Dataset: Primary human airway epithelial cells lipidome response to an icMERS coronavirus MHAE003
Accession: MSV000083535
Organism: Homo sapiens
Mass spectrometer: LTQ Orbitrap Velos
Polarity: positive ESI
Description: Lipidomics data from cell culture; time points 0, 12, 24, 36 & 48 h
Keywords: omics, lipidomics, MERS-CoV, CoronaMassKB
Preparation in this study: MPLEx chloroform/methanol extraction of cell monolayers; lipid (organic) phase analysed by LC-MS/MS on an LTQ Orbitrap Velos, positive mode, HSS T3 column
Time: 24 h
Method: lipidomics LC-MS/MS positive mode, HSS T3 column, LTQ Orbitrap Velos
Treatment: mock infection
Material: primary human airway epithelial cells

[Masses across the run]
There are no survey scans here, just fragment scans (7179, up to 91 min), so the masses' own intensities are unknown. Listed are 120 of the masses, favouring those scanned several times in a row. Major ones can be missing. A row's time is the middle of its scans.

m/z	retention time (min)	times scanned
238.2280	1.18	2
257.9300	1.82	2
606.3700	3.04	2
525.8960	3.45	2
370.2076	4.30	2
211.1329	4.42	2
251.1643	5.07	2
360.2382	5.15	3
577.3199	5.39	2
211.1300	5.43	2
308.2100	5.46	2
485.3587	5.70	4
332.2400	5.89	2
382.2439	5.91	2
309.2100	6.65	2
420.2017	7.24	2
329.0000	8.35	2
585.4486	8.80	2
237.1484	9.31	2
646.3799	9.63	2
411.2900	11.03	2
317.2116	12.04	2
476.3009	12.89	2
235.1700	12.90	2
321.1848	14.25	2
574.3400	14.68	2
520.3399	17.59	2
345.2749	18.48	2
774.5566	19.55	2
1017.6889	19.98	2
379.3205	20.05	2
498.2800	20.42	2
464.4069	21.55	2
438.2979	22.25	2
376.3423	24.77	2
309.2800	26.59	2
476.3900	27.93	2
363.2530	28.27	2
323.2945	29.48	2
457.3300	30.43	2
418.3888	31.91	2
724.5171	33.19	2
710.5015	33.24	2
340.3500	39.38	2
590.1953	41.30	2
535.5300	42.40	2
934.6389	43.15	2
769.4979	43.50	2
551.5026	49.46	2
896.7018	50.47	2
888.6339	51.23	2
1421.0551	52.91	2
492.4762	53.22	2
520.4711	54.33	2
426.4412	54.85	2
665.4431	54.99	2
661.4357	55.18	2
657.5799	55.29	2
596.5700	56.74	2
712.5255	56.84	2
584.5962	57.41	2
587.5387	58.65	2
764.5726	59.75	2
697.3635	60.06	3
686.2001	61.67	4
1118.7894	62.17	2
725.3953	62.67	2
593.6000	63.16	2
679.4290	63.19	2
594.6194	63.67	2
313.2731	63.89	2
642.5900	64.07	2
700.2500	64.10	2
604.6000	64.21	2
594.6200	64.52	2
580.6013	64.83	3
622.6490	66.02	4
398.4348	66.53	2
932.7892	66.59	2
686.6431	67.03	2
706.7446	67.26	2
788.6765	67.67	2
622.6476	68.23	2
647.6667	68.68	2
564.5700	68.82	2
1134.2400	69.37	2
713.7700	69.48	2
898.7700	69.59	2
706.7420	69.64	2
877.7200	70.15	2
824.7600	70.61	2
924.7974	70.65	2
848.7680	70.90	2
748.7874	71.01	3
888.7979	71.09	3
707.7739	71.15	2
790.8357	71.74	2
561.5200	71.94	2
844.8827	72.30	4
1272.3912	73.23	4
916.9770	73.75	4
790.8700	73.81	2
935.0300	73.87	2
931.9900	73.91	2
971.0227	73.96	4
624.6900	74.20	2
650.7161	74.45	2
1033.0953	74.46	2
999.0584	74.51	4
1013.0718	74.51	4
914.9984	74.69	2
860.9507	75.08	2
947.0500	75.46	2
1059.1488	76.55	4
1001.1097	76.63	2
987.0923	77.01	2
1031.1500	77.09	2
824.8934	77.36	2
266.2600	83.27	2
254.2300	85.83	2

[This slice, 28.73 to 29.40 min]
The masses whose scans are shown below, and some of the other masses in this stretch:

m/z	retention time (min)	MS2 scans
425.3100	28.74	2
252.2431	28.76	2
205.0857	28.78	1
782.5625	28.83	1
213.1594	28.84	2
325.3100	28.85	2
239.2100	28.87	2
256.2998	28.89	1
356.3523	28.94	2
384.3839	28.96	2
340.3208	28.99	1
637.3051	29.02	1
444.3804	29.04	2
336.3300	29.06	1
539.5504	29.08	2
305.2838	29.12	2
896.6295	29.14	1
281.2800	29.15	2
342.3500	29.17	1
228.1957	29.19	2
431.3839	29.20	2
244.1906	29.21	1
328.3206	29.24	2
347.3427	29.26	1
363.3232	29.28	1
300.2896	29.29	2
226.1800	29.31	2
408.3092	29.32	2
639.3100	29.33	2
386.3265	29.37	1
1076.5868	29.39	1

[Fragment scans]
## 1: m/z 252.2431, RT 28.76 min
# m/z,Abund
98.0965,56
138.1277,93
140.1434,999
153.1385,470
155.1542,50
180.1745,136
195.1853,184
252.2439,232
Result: Fragment formulas: 153.1385 C9H17N2+, 140.1434 C9H18N+. Ion C15H30N3+, likely [M+H]+ of C15H29N3; structure open.

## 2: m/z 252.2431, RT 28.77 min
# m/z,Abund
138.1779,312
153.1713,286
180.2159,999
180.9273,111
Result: Composition C15H30N3+; not identified further. A better scan would help confirm this. Much of the strong signal is not assigned to this ion.

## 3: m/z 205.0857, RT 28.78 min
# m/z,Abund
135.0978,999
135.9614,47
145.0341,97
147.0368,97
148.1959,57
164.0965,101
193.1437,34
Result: Tentative composition C12H13O3+. A better scan would help confirm this. Much of the strong signal is not assigned to this ion.

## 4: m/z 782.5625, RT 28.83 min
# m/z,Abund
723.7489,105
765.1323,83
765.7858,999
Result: Tentative composition C44H81NO8P+. A better scan would help confirm this. Much of the strong signal is not assigned to this ion.

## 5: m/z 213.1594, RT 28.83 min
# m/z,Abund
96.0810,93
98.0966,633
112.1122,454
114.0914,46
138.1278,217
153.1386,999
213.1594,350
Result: Fragments: 153.1386 C9H17N2+, 138.1278 C9H16N+, 112.1122 C7H14N+, 98.0966 C6H12N+. Ion C11H21N2O2+, likely [M+H]+ of C11H20N2O2; structure open.

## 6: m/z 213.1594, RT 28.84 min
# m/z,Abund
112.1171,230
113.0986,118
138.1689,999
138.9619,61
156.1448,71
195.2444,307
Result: Tentative composition C11H21N2O2+. Much of the strong signal is not assigned to this ion.

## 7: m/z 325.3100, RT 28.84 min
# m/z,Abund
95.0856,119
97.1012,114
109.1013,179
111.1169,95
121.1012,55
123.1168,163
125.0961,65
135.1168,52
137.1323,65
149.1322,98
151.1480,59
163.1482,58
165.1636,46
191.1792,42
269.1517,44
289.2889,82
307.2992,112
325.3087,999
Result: Fragment formulas: 123.1168 C9H15+, 109.1013 C8H13+. Ion C21H41O2+, likely [M+H]+ of C21H40O2; structure open.

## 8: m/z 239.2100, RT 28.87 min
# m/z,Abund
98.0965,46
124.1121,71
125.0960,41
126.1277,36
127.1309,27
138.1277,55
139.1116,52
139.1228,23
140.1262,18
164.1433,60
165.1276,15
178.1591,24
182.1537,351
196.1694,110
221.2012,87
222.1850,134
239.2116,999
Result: Peaks explained: 222.1850 C14H24NO+, 221.2012 C14H25N2+, 196.1694 C12H22NO+, 182.1537 C11H20NO+. Composition C14H27N2O+; not identified further.

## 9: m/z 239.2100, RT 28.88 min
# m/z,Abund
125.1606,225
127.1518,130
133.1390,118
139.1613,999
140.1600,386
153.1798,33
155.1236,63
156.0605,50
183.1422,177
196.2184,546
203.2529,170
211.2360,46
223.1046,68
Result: Composition C14H27N2O+; not identified further. A better scan would help confirm this. Much of the strong signal is not assigned to this ion.

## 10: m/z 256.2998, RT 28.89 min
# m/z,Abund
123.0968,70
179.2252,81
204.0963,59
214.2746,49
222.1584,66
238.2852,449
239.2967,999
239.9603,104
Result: Tentative composition C17H38N+. Much of the strong signal is not assigned to this ion.

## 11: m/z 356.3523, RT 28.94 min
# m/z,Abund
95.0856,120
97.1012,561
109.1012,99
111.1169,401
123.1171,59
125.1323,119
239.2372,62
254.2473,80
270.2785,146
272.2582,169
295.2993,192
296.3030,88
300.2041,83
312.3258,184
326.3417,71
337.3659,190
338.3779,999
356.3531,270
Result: Tentative composition C22H46NO2+. A better scan would help confirm this.

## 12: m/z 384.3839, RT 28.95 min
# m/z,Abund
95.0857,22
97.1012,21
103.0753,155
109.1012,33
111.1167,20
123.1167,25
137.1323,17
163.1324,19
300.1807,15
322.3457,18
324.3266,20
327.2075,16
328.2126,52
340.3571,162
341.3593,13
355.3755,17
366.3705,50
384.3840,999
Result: Assigned ions: 366.3705 C24H48NO+, 340.3571 C22H46NO+, 109.1012 C8H13+, 103.0753 C5H11O2+. Ion C24H50NO2+, likely [M+H]+ of C24H49NO2; structure open.

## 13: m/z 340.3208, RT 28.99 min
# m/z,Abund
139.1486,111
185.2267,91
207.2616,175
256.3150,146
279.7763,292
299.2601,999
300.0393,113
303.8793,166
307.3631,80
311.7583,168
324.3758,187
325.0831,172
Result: Tentative composition C21H42NO2+. A better scan would help confirm this. Much of the strong signal is not assigned to this ion.

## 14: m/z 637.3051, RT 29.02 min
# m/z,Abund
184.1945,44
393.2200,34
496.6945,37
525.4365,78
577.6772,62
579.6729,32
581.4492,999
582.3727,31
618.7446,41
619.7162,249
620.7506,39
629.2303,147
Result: Tentative composition C33H51O8P2+. A better scan would help confirm this.

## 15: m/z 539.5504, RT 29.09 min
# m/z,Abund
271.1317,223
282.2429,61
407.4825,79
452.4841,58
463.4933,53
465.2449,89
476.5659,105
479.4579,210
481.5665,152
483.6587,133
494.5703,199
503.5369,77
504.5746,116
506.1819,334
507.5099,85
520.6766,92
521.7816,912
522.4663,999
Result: Tentative composition C34H71N2O2+. A better scan would help confirm this. Much of the strong signal is not assigned to this ion.

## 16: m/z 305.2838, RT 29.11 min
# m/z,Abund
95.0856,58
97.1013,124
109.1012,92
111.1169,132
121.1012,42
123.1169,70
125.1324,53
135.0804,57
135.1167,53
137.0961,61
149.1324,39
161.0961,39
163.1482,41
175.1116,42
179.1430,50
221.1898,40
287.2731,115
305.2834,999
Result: Peaks explained: 287.2731 C21H35+, 137.0961 C9H13O+, 123.1169 C9H15+, 111.1169 C8H15+, 109.1012 C8H13+, 97.1013 C7H13+. Composition C21H37O+; not identified further.

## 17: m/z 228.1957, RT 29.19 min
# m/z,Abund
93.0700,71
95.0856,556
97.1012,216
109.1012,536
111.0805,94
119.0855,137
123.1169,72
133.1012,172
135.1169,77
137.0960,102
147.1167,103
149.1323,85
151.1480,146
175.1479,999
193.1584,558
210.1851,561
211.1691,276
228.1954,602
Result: Peaks explained: 210.1851 C13H24NO+, 193.1584 C13H21O+, 175.1479 C13H19+. Composition C13H26NO2+; not identified further.

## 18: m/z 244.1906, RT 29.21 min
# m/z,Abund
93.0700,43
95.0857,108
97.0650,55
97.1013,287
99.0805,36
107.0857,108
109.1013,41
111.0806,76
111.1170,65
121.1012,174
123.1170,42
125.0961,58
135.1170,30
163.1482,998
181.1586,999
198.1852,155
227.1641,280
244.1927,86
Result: Fragments: 181.1586 C12H21O+, 163.1482 C12H19+. Composition C13H26NO3+; not identified further.

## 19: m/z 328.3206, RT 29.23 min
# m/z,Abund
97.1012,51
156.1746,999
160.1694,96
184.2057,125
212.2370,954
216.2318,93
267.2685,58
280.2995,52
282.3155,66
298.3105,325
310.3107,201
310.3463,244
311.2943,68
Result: Mass differences fit H2O to 310.3107, CH2O to 298.3105. Tentative composition C20H42NO2+. A better scan would help confirm this.

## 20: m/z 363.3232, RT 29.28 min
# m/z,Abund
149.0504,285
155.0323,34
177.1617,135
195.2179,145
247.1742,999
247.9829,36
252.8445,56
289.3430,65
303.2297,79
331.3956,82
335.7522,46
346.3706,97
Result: Tentative composition C22H44NaO2+. This ion alone may not settle the call. Much of the strong signal is not assigned to this ion.

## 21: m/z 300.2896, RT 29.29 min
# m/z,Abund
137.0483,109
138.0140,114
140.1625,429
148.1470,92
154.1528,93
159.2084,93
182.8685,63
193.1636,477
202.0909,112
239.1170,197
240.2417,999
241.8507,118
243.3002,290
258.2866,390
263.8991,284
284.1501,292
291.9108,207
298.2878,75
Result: Composition C18H38NO2+; not identified further. Much of the strong signal is not assigned to this ion.

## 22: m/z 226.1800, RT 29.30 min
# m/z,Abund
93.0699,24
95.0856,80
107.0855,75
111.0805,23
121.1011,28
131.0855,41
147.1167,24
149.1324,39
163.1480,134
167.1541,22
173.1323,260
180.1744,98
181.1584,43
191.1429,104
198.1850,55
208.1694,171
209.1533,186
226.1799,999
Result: Assigned product ions: 209.1533 C13H21O2+, 173.1323 C13H17+. Composition C13H24NO2+; not identified further.

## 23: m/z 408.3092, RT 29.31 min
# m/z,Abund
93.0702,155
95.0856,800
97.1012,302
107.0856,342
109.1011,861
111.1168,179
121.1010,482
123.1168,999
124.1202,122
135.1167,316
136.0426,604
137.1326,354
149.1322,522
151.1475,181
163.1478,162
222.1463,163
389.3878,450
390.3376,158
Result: By mass alone: 149.1322 C11H17+, 123.1168 C9H15+, 121.1010 C9H13+, 109.1011 C8H13+, 95.0856 C7H11+. Formula candidates: C24H42NO4+ 0.41. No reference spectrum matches. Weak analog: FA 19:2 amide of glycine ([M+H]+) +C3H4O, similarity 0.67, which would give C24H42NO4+.

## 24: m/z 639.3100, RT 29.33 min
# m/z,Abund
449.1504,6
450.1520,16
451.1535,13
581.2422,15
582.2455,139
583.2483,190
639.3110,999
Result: Mass differences fit C4H8 to 583.2483. Assigned product ions: 583.2483 C40H31N4O+, 451.1535 C30H19N4O+. Tentative composition C44H39N4O+.

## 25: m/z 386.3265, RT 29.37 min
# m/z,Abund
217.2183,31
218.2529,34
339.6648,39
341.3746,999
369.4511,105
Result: Tentative composition C22H44NO4+. Much of the strong signal is not assigned to this ion.

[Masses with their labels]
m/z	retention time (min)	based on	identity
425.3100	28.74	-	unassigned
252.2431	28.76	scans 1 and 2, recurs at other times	probably C15H29N3 [M+H]+ (perhaps background, or a peak's tail)
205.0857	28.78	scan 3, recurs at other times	tentatively C12H13O3+ (the spectrum may be mixed) (perhaps background, or a peak's tail)
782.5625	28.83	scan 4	tentatively C44H81NO8P+ (the spectrum may be mixed)
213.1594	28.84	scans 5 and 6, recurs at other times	probably C11H20N2O2 [M+H]+ (perhaps background, or a peak's tail)
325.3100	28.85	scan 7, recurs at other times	probably C21H40O2 [M+H]+ (perhaps background, or a peak's tail)
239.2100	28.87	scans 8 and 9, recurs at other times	C14H27N2O+ (perhaps background, or a peak's tail)
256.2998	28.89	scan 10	tentatively C17H38N+ (the spectrum may be mixed)
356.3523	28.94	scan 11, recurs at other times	tentatively C22H46NO2+ (perhaps background, or a peak's tail)
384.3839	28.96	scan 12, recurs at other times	probably C24H49NO2 [M+H]+ (perhaps background, or a peak's tail)
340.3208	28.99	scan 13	tentatively C21H42NO2+ (the spectrum may be mixed)
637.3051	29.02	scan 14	tentatively C33H51O8P2+
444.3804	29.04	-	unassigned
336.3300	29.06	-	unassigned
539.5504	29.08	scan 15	tentatively C34H71N2O2+ (the spectrum may be mixed)
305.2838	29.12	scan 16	C21H37O+
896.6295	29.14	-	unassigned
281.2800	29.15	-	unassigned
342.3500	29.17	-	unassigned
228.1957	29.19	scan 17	C13H26NO2+
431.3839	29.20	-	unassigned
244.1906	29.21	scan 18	C13H26NO3+
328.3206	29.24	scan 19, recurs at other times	tentatively C20H42NO2+ (perhaps background, or a peak's tail)
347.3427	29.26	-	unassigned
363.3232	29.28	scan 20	tentatively C22H44NaO2+ (the spectrum may be mixed)
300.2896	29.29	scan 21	probably C18H38NO2+ (the spectrum may be mixed)
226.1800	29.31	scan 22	C13H24NO2+
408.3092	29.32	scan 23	unassigned
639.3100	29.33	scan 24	tentatively C44H39N4O+
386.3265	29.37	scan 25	tentatively C22H44NO4+ (the spectrum may be mixed)
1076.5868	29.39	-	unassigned